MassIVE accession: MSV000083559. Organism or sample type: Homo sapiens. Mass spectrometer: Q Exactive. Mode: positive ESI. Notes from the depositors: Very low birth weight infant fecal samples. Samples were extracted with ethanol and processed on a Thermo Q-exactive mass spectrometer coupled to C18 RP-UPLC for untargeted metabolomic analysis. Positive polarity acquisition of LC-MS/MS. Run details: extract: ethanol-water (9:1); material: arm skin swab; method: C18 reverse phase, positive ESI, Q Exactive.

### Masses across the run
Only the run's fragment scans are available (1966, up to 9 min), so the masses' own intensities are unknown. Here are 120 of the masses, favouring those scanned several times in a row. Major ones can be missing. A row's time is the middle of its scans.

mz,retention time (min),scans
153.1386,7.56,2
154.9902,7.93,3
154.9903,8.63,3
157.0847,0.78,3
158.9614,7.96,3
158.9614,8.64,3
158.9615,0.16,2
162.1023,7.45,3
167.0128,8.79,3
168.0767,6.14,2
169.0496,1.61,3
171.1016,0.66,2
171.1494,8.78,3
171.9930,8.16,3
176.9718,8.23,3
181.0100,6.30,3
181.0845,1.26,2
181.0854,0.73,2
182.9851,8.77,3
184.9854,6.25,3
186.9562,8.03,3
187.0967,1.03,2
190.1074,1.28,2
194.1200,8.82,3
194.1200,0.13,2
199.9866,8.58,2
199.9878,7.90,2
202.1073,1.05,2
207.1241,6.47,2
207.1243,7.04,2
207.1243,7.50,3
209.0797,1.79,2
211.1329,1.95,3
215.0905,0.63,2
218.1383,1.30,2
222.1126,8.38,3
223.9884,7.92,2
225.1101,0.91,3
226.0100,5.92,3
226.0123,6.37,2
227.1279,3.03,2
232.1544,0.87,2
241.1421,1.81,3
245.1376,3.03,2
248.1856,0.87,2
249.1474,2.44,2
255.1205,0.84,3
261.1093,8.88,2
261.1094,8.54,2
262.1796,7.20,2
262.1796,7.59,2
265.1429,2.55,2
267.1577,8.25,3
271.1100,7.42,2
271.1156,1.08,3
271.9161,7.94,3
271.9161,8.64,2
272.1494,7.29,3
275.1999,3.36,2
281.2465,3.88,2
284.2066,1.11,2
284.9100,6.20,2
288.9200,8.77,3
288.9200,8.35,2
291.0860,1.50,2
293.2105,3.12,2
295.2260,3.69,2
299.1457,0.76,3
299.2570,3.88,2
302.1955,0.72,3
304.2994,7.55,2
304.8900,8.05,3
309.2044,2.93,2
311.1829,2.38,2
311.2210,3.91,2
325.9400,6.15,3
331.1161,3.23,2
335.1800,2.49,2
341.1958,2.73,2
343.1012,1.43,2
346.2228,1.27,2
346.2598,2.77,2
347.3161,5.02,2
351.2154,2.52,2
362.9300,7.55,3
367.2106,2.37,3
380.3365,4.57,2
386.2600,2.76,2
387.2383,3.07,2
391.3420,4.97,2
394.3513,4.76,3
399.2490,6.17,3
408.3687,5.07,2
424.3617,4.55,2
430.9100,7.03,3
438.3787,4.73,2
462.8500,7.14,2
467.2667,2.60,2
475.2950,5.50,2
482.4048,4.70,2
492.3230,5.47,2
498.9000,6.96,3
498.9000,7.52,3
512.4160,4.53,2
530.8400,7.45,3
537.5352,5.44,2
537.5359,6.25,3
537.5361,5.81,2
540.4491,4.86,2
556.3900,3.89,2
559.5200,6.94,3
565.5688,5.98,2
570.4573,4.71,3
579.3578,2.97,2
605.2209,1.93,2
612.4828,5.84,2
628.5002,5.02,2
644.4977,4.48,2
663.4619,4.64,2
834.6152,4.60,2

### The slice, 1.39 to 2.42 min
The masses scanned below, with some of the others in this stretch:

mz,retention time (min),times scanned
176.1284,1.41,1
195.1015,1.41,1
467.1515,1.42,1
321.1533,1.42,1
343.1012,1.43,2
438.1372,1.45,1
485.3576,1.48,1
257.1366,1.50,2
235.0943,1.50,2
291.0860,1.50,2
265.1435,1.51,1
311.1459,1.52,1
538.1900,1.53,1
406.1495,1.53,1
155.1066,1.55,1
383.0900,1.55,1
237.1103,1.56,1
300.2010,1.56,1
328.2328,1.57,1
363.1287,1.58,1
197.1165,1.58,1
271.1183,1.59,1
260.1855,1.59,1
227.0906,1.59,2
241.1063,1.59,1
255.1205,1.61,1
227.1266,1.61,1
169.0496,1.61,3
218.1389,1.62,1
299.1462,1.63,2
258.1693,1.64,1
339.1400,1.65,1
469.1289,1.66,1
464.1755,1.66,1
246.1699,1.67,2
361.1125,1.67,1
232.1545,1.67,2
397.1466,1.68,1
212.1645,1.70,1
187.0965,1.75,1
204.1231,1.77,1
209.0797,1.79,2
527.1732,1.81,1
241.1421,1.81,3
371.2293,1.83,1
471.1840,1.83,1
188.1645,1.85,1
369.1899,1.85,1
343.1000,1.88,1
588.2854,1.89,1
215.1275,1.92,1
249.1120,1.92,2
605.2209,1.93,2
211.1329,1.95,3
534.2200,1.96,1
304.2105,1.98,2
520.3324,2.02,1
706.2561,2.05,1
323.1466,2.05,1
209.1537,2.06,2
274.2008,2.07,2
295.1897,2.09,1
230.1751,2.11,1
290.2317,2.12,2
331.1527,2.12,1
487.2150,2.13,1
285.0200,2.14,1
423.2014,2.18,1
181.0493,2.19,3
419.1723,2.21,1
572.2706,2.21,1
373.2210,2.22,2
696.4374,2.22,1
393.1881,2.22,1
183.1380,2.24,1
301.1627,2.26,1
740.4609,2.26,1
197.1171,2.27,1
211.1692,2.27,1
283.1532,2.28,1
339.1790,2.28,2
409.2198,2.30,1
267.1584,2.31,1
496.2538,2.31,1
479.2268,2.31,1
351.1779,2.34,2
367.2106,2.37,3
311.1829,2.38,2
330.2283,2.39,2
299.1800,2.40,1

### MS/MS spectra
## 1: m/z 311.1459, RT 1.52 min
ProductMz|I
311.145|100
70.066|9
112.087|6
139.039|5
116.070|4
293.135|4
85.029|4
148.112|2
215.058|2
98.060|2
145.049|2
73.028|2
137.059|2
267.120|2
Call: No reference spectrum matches. No confident formula. Precursor loses H2O to 293.135. By mass alone: 148.112 C10H14N+, 116.070 C5H10NO2+, 85.029 C4H5O2+, 73.028 C3H5O2+, 70.066 C4H8N+. Commonly read as 70.066 (proline immonium), though other structures fit.

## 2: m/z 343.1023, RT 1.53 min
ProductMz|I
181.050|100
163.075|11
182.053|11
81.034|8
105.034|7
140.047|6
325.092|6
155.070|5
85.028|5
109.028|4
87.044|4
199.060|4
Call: [M+H-H2O]+ of C15H20O10; a weak lead is COc1cc(C(=O)OCC2OC(O)C(O)C(O)C2O)cc(OC)c1O or something close to it. Confidence 0.55.
Peak assignments:
325.092 C15H17O8+
199.060 C9H11O5+
181.050 C9H9O4+
163.075 C10H11O2+
155.070 C8H11O3+
109.028 C6H5O2+
105.034 C7H5O+
87.044 C4H7O2+
85.028 C4H5O2+
81.034 C5H5O+

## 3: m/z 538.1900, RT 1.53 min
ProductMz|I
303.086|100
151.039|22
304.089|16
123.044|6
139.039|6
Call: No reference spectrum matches. Candidate ion formulas, none certain: C25H32NO12+, score 0.35.

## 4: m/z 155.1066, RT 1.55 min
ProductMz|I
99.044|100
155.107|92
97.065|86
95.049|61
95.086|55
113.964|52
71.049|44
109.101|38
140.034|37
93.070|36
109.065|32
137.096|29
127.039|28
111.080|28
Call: C9H15O2+; most likely C9H14O2 as [M+H]+. No structure assigned. Confidence 0.83.
Peak assignments:
155.107 C9H15O2+ precursor
137.096 C9H13O+
111.080 C7H11O+
109.101 C8H13+
109.065 C7H9O+
99.044 C5H7O2+
97.065 C6H9O+
95.086 C7H11+
95.049 C6H7O+
93.070 C7H9+
71.049 C4H7O+

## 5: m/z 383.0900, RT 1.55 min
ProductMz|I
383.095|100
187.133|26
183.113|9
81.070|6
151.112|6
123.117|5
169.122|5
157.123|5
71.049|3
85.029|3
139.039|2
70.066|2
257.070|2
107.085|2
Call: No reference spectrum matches. Candidate ion formulas, none certain: C16H19N2O7S+, score 0.26. By mass alone: 123.117 C9H15+, 107.085 C8H11+, 85.029 C4H5O2+, 81.070 C6H9+, 70.066 C4H8N+.

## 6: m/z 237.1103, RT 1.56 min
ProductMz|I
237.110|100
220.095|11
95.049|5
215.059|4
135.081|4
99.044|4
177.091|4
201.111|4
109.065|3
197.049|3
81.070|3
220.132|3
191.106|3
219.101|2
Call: C11H18NaO4+; most likely C11H18O4 as [M+Na]+. No structure assigned. A better scan would help confirm this. Confidence 0.79.
Peak assignments:
237.110 C11H18NaO4+ precursor
177.091 C11H13O2+
135.081 C9H11O+
109.065 C7H9O+
99.044 C5H7O2+
95.049 C6H7O+
81.070 C6H9+

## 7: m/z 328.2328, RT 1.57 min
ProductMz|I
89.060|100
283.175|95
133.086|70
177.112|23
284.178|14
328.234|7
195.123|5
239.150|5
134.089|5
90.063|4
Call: Tentatively CCOCCOCCOCCOCCOCCOCCO (C14H30O7, [M+NH4]+). Confidence 0.62.
Candidates for C14H30O7 [M+NH4]+, with the chance of each:
CCOCCOCCOCCOCCOCCOCCO: 62%
something else: 38%
Peak assignments:
328.234 C14H34NO7+ precursor
283.175 C12H27O7+
239.150 C10H23O6+
195.123 C8H19O5+
177.112 C8H17O4+
133.086 C6H13O3+
89.060 C4H9O2+

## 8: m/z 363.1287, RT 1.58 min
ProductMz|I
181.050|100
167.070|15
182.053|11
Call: C15H23O10+; most likely C15H22O10 as [M+H]+. No structure assigned. Confidence 0.83.
Candidates for C15H22O10 [M+H]+, with the chance of each:
2,3,4,5,6-pentahydroxyhexyl 4-hydroxy-3,5-dimethoxybenzoate, COc1cc(C(=O)OCC(O)C(O)C(O)C(O)CO)cc(OC)c1O: 49%
COc1cc(C(=O)C(O)C(O)C(O)C(O)C(O)CO)cc(OC)c1O (in silico): 4%
something else: 47%
Peak assignments:
181.050 C9H9O4+
167.070 C9H11O3+

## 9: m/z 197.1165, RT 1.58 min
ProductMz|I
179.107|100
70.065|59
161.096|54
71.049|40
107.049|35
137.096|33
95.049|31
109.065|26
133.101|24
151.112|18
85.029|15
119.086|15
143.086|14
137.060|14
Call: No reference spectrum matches. No confident formula. Precursor loses H2O to 179.107, 2 H2O to 161.096, C2H4O2 to 137.096, CH2O2 + H2O to 133.101. By mass alone: 133.101 C10H13+, 119.086 C9H11+, 85.029 C4H5O2+.

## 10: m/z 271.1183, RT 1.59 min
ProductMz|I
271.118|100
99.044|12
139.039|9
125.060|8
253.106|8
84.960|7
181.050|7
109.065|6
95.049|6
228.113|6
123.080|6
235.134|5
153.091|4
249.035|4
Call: Ion formula probably C13H19O6+. Confidence 0.78.
Peak assignments:
271.118 C13H19O6+ precursor
253.106 C13H17O5+
181.050 C9H9O4+
153.091 C9H13O2+
139.039 C7H7O3+
125.060 C7H9O2+
109.065 C7H9O+
99.044 C5H7O2+
95.049 C6H7O+

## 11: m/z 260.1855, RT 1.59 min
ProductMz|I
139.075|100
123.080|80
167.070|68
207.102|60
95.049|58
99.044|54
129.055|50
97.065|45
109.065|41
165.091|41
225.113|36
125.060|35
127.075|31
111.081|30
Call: C13H26NO4+; most likely C13H22O4 as [M+NH4]+. No structure assigned. A better scan would help confirm this. Confidence 0.76.
Peak assignments:
165.091 C10H13O2+
139.075 C8H11O2+
129.055 C6H9O3+
127.075 C7H11O2+
125.060 C7H9O2+
111.081 C7H11O+
109.065 C7H9O+
99.044 C5H7O2+
97.065 C6H9O+
95.049 C6H7O+

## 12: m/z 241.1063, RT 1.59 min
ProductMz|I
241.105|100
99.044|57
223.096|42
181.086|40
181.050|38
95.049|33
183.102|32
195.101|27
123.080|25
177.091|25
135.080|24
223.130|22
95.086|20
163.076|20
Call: Formula only (level 4): ion C12H17O5+; adduct uncertain.
Peak assignments:
241.105 C12H17O5+ precursor
223.096 C12H15O4+
195.101 C11H15O3+
183.102 C10H15O3+
181.086 C10H13O3+
181.050 C9H9O4+
177.091 C11H13O2+
163.076 C10H11O2+
135.080 C9H11O+
99.044 C5H7O2+
95.086 C7H11+
95.049 C6H7O+

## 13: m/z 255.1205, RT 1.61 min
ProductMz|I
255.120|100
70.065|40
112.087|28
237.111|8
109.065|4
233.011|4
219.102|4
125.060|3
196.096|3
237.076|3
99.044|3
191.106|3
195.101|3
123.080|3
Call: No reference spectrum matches. No confident formula. Precursor loses H2O to 237.111. By mass alone: 70.065 C4H8N+. Commonly read as 70.065 (proline immonium), though other structures fit.

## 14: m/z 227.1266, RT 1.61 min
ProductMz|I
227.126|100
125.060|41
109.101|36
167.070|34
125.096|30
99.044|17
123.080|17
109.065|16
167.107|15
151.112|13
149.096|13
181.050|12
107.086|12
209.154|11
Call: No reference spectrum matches. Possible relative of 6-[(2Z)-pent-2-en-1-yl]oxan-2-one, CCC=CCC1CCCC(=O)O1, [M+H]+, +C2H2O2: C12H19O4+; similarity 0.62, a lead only. Candidate ion formulas, none certain: C12H19O4+, score 0.89. If C12H19O4+: assigned product ions: 167.107 C10H15O2+, 167.070 C9H11O3+, 151.112 C10H15O+, 149.096 C10H13O+, 125.096 C8H13O+, 125.060 C7H9O2+, 109.101 C8H13+, 109.065 C7H9O+, 107.086 C8H11+, 99.044 C5H7O2+. Precursor loses C2H4O2 to 167.107.

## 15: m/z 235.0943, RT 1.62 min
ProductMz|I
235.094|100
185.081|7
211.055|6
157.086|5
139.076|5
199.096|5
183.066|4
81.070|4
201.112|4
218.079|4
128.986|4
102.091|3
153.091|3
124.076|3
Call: C11H16NaO4+; most likely C11H16O4 as [M+Na]+. No structure assigned. Confidence 0.81.
Peak assignments:
235.094 C11H16NaO4+ precursor
199.096 C10H15O4+
185.081 C9H13O4+
183.066 C9H11O4+
157.086 C8H13O3+
153.091 C9H13O2+
139.076 C8H11O2+
81.070 C6H9+

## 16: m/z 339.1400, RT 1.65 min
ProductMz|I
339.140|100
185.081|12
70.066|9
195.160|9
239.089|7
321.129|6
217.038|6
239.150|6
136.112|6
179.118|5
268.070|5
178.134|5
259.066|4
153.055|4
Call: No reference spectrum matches. No confident formula. Precursor loses H2O to 321.129. By mass alone: 136.112 C9H14N+, 70.066 C4H8N+. Commonly read as 70.066 (proline immonium), though other structures fit.

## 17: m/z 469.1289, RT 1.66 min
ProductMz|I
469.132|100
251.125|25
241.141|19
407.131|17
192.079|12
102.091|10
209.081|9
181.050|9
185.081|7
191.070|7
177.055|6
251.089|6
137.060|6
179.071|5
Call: C19H26NaO12+; most likely C19H26O12 as [M+Na]+. No structure assigned. Confidence 0.81.
Candidates for C19H26O12 [M+Na]+, with the chance of each:
COc1cc(OC2OC(COC(=O)CC(C)(O)CC(=O)O)C(O)C(O)C2O)ccc1O: 28%
something else: 72%
Peak assignments:
469.132 C19H26NaO12+ precursor
407.131 C18H24NaO9+
251.125 C12H20NaO4+
251.089 C11H16NaO5+
241.141 C11H22NaO4+
209.081 C11H13O4+
191.070 C11H11O3+
185.081 C9H13O4+
181.050 C9H9O4+
179.071 C10H11O3+
177.055 C10H9O3+
137.060 C8H9O2+

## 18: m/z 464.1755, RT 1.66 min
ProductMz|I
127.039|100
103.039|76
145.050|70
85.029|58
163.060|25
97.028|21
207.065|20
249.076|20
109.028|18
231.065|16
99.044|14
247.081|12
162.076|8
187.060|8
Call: Appears at about the same time as scan 17, and the two masses fit one molecule, C19H26O12, as [M+Na]+ there and [M+NH4]+ here. [M+NH4]+ of C19H26O12; a weak lead is COc1cc(OC2OC(COC(=O)CC(C)(O)CC(=O)O)C(O)C(O)C2O)ccc1O or something close to it. Confidence 0.51.
Candidates for C19H26O12 [M+NH4]+, with the chance of each:
COc1cc(OC2OC(COC(=O)CC(C)(O)CC(=O)O)C(O)C(O)C2O)ccc1O: 28%
something else: 72%
Peak assignments:
249.076 C13H13O5+
247.081 C10H15O7+
231.065 C13H11O4+
207.065 C11H11O4+
187.060 C8H11O5+
163.060 C6H11O5+
162.076 C6H12NO4+
145.050 C6H9O4+
127.039 C6H7O3+
109.028 C6H5O2+
103.039 C4H7O3+
99.044 C5H7O2+
97.028 C5H5O2+
85.029 C4H5O2+

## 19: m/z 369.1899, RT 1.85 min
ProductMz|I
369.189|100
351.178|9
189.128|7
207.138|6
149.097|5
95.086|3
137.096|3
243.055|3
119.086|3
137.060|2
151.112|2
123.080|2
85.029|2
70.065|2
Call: Ion C19H29O7+; neutral C19H28O7, RDBE 6; structure open.
Peak assignments:
369.189 C19H29O7+ precursor
351.178 C19H27O6+
207.138 C13H19O2+
189.128 C13H17O+
151.112 C10H15O+
149.097 C10H13O+
137.096 C9H13O+
137.060 C8H9O2+
119.086 C9H11+
95.086 C7H11+
85.029 C4H5O2+

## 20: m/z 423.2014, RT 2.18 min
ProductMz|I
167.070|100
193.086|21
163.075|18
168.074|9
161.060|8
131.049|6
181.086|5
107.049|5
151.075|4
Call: Tentatively 5,5'-Dimethoxysecoisolariciresinol, COc1cc(CC(CO)C(CO)Cc2cc(OC)c(O)c(OC)c2)cc(OC)c1O (C22H30O8, [M+H]+). Confidence 0.56.
Candidates for C22H30O8 [M+H]+, with the chance of each:
5,5'-Dimethoxysecoisolariciresinol, COc1cc(CC(CO)C(CO)Cc2cc(OC)c(O)c(OC)c2)cc(OC)c1O: 56%
COc1cc(CC(O)C(O)CC(O)CCc2cc(OC)c(O)c(OC)c2)ccc1O: 4%
something else: 40%
Peak assignments:
193.086 C11H13O3+
181.086 C10H13O3+
167.070 C9H11O3+
163.075 C10H11O2+
161.060 C10H9O2+
151.075 C9H11O2+
131.049 C9H7O+
107.049 C7H7O+

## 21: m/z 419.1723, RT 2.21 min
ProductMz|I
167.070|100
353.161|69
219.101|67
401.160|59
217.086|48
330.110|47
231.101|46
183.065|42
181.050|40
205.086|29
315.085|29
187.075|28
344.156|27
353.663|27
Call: Tentatively syringaresinol, COc1cc(C2OCC3C(c4cc(OC)c(O)c(OC)c4)OCC23)cc(OC)c1O (C22H26O8, [M+H]+). Confidence 0.57. Likely class: Furanoid lignans.
Candidates for C22H26O8 [M+H]+, with the chance of each:
syringaresinol, COc1cc(C2OCC3C(c4cc(OC)c(O)c(OC)c4)OCC23)cc(OC)c1O: 57%
something else: 43%
Peak assignments:
401.160 C22H25O7+
353.161 C18H25O7+
315.085 C17H15O6+
231.101 C14H15O3+
219.101 C13H15O3+
217.086 C13H13O3+
205.086 C12H13O3+
187.075 C12H11O2+
183.065 C9H11O4+
181.050 C9H9O4+
167.070 C9H11O3+

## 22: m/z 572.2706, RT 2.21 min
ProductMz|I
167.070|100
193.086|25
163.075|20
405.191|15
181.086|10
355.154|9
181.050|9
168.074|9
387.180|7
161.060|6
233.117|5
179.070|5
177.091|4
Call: [M+NH4]+ of C27H38O12; a weak lead is Ssioriside, COc1cc(CC(CO)C(COC2OCC(O)C(O)C2O)Cc2cc(OC)c(O)c(OC)c2)cc(OC)c1O or something close to it. Confidence 0.69. Likely class: Lignan glycosides.
Peak assignments:
405.191 C22H29O7+
233.117 C14H17O3+
193.086 C11H13O3+
181.086 C10H13O3+
181.050 C9H9O4+
179.070 C10H11O3+
177.091 C11H13O2+
167.070 C9H11O3+
163.075 C10H11O2+
161.060 C10H9O2+

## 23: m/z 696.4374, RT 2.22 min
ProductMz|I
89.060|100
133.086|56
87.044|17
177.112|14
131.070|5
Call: Likely HO-PEG15-OH, OCCOCCOCCOCCOCCOCCOCCOCCOCCOCCOCCOCCOCCOCCOCCO (C30H62O16, [M+NH4]+). Confidence 0.89. Likely class: Organooxygen compounds.
Candidates for C30H62O16 [M+NH4]+, with the chance of each:
HO-PEG15-OH, OCCOCCOCCOCCOCCOCCOCCOCCOCCOCCOCCOCCOCCOCCOCCO: 89%
something else: 11%
Peak assignments:
177.112 C8H17O4+ (*CCOCCOCCOCCO)
133.086 C6H13O3+ (*CCOCCOCCO)
131.070 C6H11O3+
89.060 C4H9O2+ (*CCOCCO)
87.044 C4H7O2+

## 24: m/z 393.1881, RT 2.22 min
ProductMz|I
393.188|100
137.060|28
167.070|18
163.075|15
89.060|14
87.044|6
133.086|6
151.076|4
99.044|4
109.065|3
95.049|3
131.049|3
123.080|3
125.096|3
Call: Ion formula probably C19H30NaO7+. Another ion of the same compound would help confirm this. Confidence 0.64.
Peak assignments:
393.188 C19H30NaO7+ precursor
167.070 C9H11O3+
163.075 C10H11O2+
151.076 C9H11O2+
137.060 C8H9O2+
133.086 C6H13O3+
131.049 C9H7O+
125.096 C8H13O+
109.065 C7H9O+
99.044 C5H7O2+
95.049 C6H7O+
89.060 C4H9O2+
87.044 C4H7O2+

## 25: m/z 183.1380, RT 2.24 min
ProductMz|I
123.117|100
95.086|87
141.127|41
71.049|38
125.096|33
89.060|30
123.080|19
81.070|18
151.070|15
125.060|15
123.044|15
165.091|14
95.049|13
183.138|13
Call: C11H19O2+; most likely C11H18O2 as [M+H]+. No structure assigned. Confidence 0.81.
Candidates for C11H18O2 [M+H]+, with the chance of each:
6-(3-hexenyl)tetrahydro-2H-pyran-2-one, CCC=CCCC1CCCC(=O)O1: 11%
something else: 89%
Peak assignments:
183.138 C11H19O2+ precursor
141.127 C9H17O+
125.096 C8H13O+
125.060 C7H9O2+
123.117 C9H15+
95.086 C7H11+
95.049 C6H7O+
81.070 C6H9+
71.049 C4H7O+

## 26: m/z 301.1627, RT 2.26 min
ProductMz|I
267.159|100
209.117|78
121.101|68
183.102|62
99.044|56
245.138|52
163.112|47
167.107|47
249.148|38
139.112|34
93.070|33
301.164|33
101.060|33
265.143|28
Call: Ion formula C15H25O6+; adduct and structure open. Confidence 0.93.
Peak assignments:
301.164 C15H25O6+ precursor
265.143 C15H21O4+
245.138 C12H21O5+
209.117 C12H17O3+
183.102 C10H15O3+
167.107 C10H15O2+
163.112 C11H15O+
139.112 C9H15O+
121.101 C9H13+
101.060 C5H9O2+
99.044 C5H7O2+
93.070 C7H9+

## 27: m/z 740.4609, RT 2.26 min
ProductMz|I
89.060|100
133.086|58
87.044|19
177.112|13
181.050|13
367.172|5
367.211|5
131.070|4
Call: Likely HO-PEG16-OH, OCCOCCOCCOCCOCCOCCOCCOCCOCCOCCOCCOCCOCCOCCOCCOCCO (C32H66O17, [M+NH4]+). Confidence 0.82. Likely class: Organooxygen compounds.
Candidates for C32H66O17 [M+NH4]+, with the chance of each:
HO-PEG16-OH, OCCOCCOCCOCCOCCOCCOCCOCCOCCOCCOCCOCCOCCOCCOCCOCCO: 82%
something else: 18%
Peak assignments:
367.211 C20H31O6+
181.050 C9H9O4+
177.112 C8H17O4+ (*CCOCCOCCOCCO)
133.086 C6H13O3+ (*CCOCCOCCO)
131.070 C6H11O3+
89.060 C4H9O2+ (*CCOCCO)
87.044 C4H7O2+

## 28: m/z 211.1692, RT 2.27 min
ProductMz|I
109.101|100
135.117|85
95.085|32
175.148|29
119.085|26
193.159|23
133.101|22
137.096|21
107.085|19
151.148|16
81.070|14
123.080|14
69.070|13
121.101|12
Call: C13H23O2+; most likely C13H22O2 as [M+H]+. No structure assigned. Confidence 0.83.
Peak assignments:
193.159 C13H21O+
175.148 C13H19+
151.148 C11H19+
137.096 C9H13O+
135.117 C10H15+
133.101 C10H13+
121.101 C9H13+
109.101 C8H13+
107.085 C8H11+
95.085 C7H11+
81.070 C6H9+
69.070 C5H9+

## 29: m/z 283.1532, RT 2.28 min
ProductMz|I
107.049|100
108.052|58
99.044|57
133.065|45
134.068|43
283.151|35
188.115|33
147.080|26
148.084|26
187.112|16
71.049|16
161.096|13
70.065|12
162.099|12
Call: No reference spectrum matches. No confident formula. By mass alone: 70.065 C4H8N+.

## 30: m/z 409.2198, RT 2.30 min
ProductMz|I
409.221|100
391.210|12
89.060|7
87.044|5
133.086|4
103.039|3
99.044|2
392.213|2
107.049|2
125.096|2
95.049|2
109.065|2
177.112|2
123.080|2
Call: C20H34NaO7+; most likely C20H34O7 as [M+Na]+. No structure assigned. Confidence 0.82.
Peak assignments:
409.221 C20H34NaO7+ precursor
391.210 C20H32NaO6+
177.112 C8H17O4+
133.086 C6H13O3+
125.096 C8H13O+
109.065 C7H9O+
107.049 C7H7O+
103.039 C4H7O3+
99.044 C5H7O2+
95.049 C6H7O+
89.060 C4H9O2+
87.044 C4H7O2+

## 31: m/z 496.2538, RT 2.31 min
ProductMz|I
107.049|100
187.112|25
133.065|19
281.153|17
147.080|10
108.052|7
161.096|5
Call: [M+NH4]+ of C25H34O9; a weak lead is OCC1OC(OC(CCc2ccc(O)cc2)CC(O)CCc2ccc(O)cc2)C(O)C(O)C1O or something close to it. Confidence 0.52.
Peak assignments:
187.112 C13H15O+
161.096 C11H13O+
147.080 C10H11O+
133.065 C9H9O+
107.049 C7H7O+

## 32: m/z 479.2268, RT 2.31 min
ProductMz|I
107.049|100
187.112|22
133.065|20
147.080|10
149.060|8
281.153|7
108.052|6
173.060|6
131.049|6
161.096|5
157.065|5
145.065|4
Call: Appears at about the same time as scan 31, and the two masses fit one molecule, C25H34O9, as [M+NH4]+ there and [M+H]+ here. [M+H]+ of C25H34O9; a weak lead is OCC1OC(OC(CCc2ccc(O)cc2)CC(O)CCc2ccc(O)cc2)C(O)C(O)C1O or something close to it. Confidence 0.60.
Peak assignments:
281.153 C19H21O2+
187.112 C13H15O+
173.060 C11H9O2+
161.096 C11H13O+
157.065 C11H9O+
149.060 C9H9O2+
147.080 C10H11O+
145.065 C10H9O+
133.065 C9H9O+
131.049 C9H7O+
107.049 C7H7O+

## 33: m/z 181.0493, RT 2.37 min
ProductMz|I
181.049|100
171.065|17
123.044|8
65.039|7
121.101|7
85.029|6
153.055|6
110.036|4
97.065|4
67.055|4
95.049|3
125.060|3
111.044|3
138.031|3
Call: Tentatively Syringic acid, COc1cc(C(=O)O)cc(OC)c1O (C9H10O5, [M+H-H2O]+). Confidence 0.56.
Candidates for C9H10O5 [M+H-H2O]+, with the chance of each:
Syringic acid, COc1cc(C(=O)O)cc(OC)c1O: 56%
3-Hydroxy-4,5-dimethoxybenzoic acid, COc1cc(C(=O)O)cc(O)c1OC: 5%
something else: 39%
Peak assignments:
181.049 C9H9O4+ precursor
153.055 C8H9O3+
125.060 C7H9O2+
123.044 C7H7O2+
111.044 C6H7O2+
97.065 C6H9O+
95.049 C6H7O+
85.029 C4H5O2+
67.055 C5H7+
65.039 C5H5+

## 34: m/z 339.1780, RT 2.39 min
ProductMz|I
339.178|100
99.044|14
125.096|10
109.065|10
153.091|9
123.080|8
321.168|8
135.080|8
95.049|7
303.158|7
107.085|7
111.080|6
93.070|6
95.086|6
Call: Ion formula C18H27O6+; adduct and structure open. A better scan would help confirm this. Confidence 0.93.
Peak assignments:
339.178 C18H27O6+ precursor
321.168 C18H25O5+
303.158 C18H23O4+
153.091 C9H13O2+
135.080 C9H11O+
125.096 C8H13O+
111.080 C7H11O+
109.065 C7H9O+
107.085 C8H11+
99.044 C5H7O2+
95.086 C7H11+
95.049 C6H7O+
93.070 C7H9+

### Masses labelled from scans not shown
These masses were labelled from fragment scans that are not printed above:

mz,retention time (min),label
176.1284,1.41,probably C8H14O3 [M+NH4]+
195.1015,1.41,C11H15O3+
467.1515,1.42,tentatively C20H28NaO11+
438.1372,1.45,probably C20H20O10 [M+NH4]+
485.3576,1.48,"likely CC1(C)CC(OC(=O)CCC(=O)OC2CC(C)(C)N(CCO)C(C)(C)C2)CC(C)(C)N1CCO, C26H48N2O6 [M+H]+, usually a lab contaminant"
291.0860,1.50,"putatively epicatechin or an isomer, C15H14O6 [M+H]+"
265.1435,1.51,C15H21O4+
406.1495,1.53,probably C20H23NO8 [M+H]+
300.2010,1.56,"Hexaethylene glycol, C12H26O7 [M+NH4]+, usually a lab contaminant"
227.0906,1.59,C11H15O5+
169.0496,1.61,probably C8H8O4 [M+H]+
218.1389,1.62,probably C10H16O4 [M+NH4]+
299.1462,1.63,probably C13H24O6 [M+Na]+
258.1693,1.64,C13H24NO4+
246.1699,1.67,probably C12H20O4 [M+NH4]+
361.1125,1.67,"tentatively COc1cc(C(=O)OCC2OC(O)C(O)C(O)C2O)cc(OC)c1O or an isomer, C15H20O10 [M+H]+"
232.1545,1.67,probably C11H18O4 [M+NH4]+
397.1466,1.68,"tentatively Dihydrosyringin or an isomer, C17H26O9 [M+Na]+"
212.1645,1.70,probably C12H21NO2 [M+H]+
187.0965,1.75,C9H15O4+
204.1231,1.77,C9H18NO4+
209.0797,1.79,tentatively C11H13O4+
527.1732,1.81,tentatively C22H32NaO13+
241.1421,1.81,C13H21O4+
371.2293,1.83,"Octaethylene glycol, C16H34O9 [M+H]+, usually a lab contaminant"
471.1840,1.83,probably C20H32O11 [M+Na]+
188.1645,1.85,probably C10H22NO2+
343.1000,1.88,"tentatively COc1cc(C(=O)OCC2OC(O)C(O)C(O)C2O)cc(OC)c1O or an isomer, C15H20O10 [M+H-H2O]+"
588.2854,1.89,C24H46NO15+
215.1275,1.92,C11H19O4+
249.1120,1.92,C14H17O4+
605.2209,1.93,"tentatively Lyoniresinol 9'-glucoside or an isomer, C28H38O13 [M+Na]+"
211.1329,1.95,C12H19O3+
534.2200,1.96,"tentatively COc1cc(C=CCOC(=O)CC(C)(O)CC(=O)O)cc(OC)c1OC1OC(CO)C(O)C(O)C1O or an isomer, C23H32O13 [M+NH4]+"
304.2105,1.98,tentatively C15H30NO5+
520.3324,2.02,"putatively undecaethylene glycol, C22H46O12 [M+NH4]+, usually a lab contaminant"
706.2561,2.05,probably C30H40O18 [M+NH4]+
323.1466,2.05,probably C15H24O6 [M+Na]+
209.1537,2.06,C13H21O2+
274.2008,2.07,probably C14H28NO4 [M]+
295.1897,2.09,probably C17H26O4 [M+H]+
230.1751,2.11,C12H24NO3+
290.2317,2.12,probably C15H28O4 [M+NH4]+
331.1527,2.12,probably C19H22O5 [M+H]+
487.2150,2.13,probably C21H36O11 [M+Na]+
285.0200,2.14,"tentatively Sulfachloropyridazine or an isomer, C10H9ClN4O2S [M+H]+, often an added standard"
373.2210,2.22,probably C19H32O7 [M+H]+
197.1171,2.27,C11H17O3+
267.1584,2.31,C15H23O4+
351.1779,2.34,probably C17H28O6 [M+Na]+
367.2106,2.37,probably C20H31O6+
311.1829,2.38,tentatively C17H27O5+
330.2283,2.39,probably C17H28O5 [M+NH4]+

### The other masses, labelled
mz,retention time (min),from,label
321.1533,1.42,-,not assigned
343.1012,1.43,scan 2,"tentatively COc1cc(C(=O)OCC2OC(O)C(O)C(O)C2O)cc(OC)c1O or an isomer, C15H20O10 [M+H-H2O]+"
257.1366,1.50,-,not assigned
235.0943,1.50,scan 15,probably C11H16O4 [M+Na]+
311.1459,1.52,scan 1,not assigned
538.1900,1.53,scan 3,not assigned
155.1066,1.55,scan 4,probably C9H14O2 [M+H]+
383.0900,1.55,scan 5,not assigned
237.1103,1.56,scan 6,probably C11H18O4 [M+Na]+
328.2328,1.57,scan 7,"tentatively CCOCCOCCOCCOCCOCCOCCO, C14H30O7 [M+NH4]+, usually a lab contaminant"
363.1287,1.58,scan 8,probably C15H22O10 [M+H]+
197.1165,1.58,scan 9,not assigned
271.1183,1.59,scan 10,tentatively C13H19O6+
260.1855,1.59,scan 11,probably C13H22O4 [M+NH4]+
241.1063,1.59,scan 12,C12H17O5+
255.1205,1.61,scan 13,not assigned
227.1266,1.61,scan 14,not assigned
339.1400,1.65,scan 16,not assigned
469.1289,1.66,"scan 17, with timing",probably [M+Na]+ of the molecule that gives 464.1755 (C19H26O12)
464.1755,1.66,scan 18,"tentatively COc1cc(OC2OC(COC(=O)CC(C)(O)CC(=O)O)C(O)C(O)C2O)ccc1O or an isomer, C19H26O12 [M+NH4]+"
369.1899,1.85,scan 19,C19H29O7+
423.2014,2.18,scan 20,"tentatively 5,5'-Dimethoxysecoisolariciresinol, C22H30O8 [M+H]+"
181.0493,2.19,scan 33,"tentatively Syringic acid, C9H10O5 [M+H-H2O]+"
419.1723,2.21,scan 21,"tentatively syringaresinol, C22H26O8 [M+H]+"
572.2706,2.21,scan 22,"tentatively Ssioriside or an isomer, C27H38O12 [M+NH4]+"
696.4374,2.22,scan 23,"likely HO-PEG15-OH, C30H62O16 [M+NH4]+, usually a lab contaminant"
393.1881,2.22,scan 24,tentatively C19H30NaO7+
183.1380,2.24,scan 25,probably C11H18O2 [M+H]+
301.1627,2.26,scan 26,C15H25O6+
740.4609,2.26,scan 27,"likely HO-PEG16-OH, C32H66O17 [M+NH4]+, usually a lab contaminant"
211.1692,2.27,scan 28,probably C13H22O2 [M+H]+
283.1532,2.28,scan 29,not assigned
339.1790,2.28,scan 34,probably C18H27O6+
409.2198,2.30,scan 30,probably C20H34O7 [M+Na]+
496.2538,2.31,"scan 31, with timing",probably [M+NH4]+ of the molecule that gives 479.2268 (C25H34O9)
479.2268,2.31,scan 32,"tentatively OCC1OC(OC(CCc2ccc(O)cc2)CC(O)CCc2ccc(O)cc2)C(O)C(O)C1O or an isomer, C25H34O9 [M+H]+"
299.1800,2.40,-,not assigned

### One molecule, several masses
- At 1.66 min, 2 masses probably come from one molecule, tentatively COc1cc(OC2OC(COC(=O)CC(C)(O)CC(=O)O)C(O)C(O)C2O)ccc1O or an isomer (C19H26O12): 464.1755 [M+NH4]+ and 469.1289 [M+Na]+.
- At 2.31 min, 2 masses probably come from one molecule, tentatively OCC1OC(OC(CCc2ccc(O)cc2)CC(O)CCc2ccc(O)cc2)C(O)C(O)C1O or an isomer (C25H34O9): 479.2268 [M+H]+ and 496.2538 [M+NH4]+.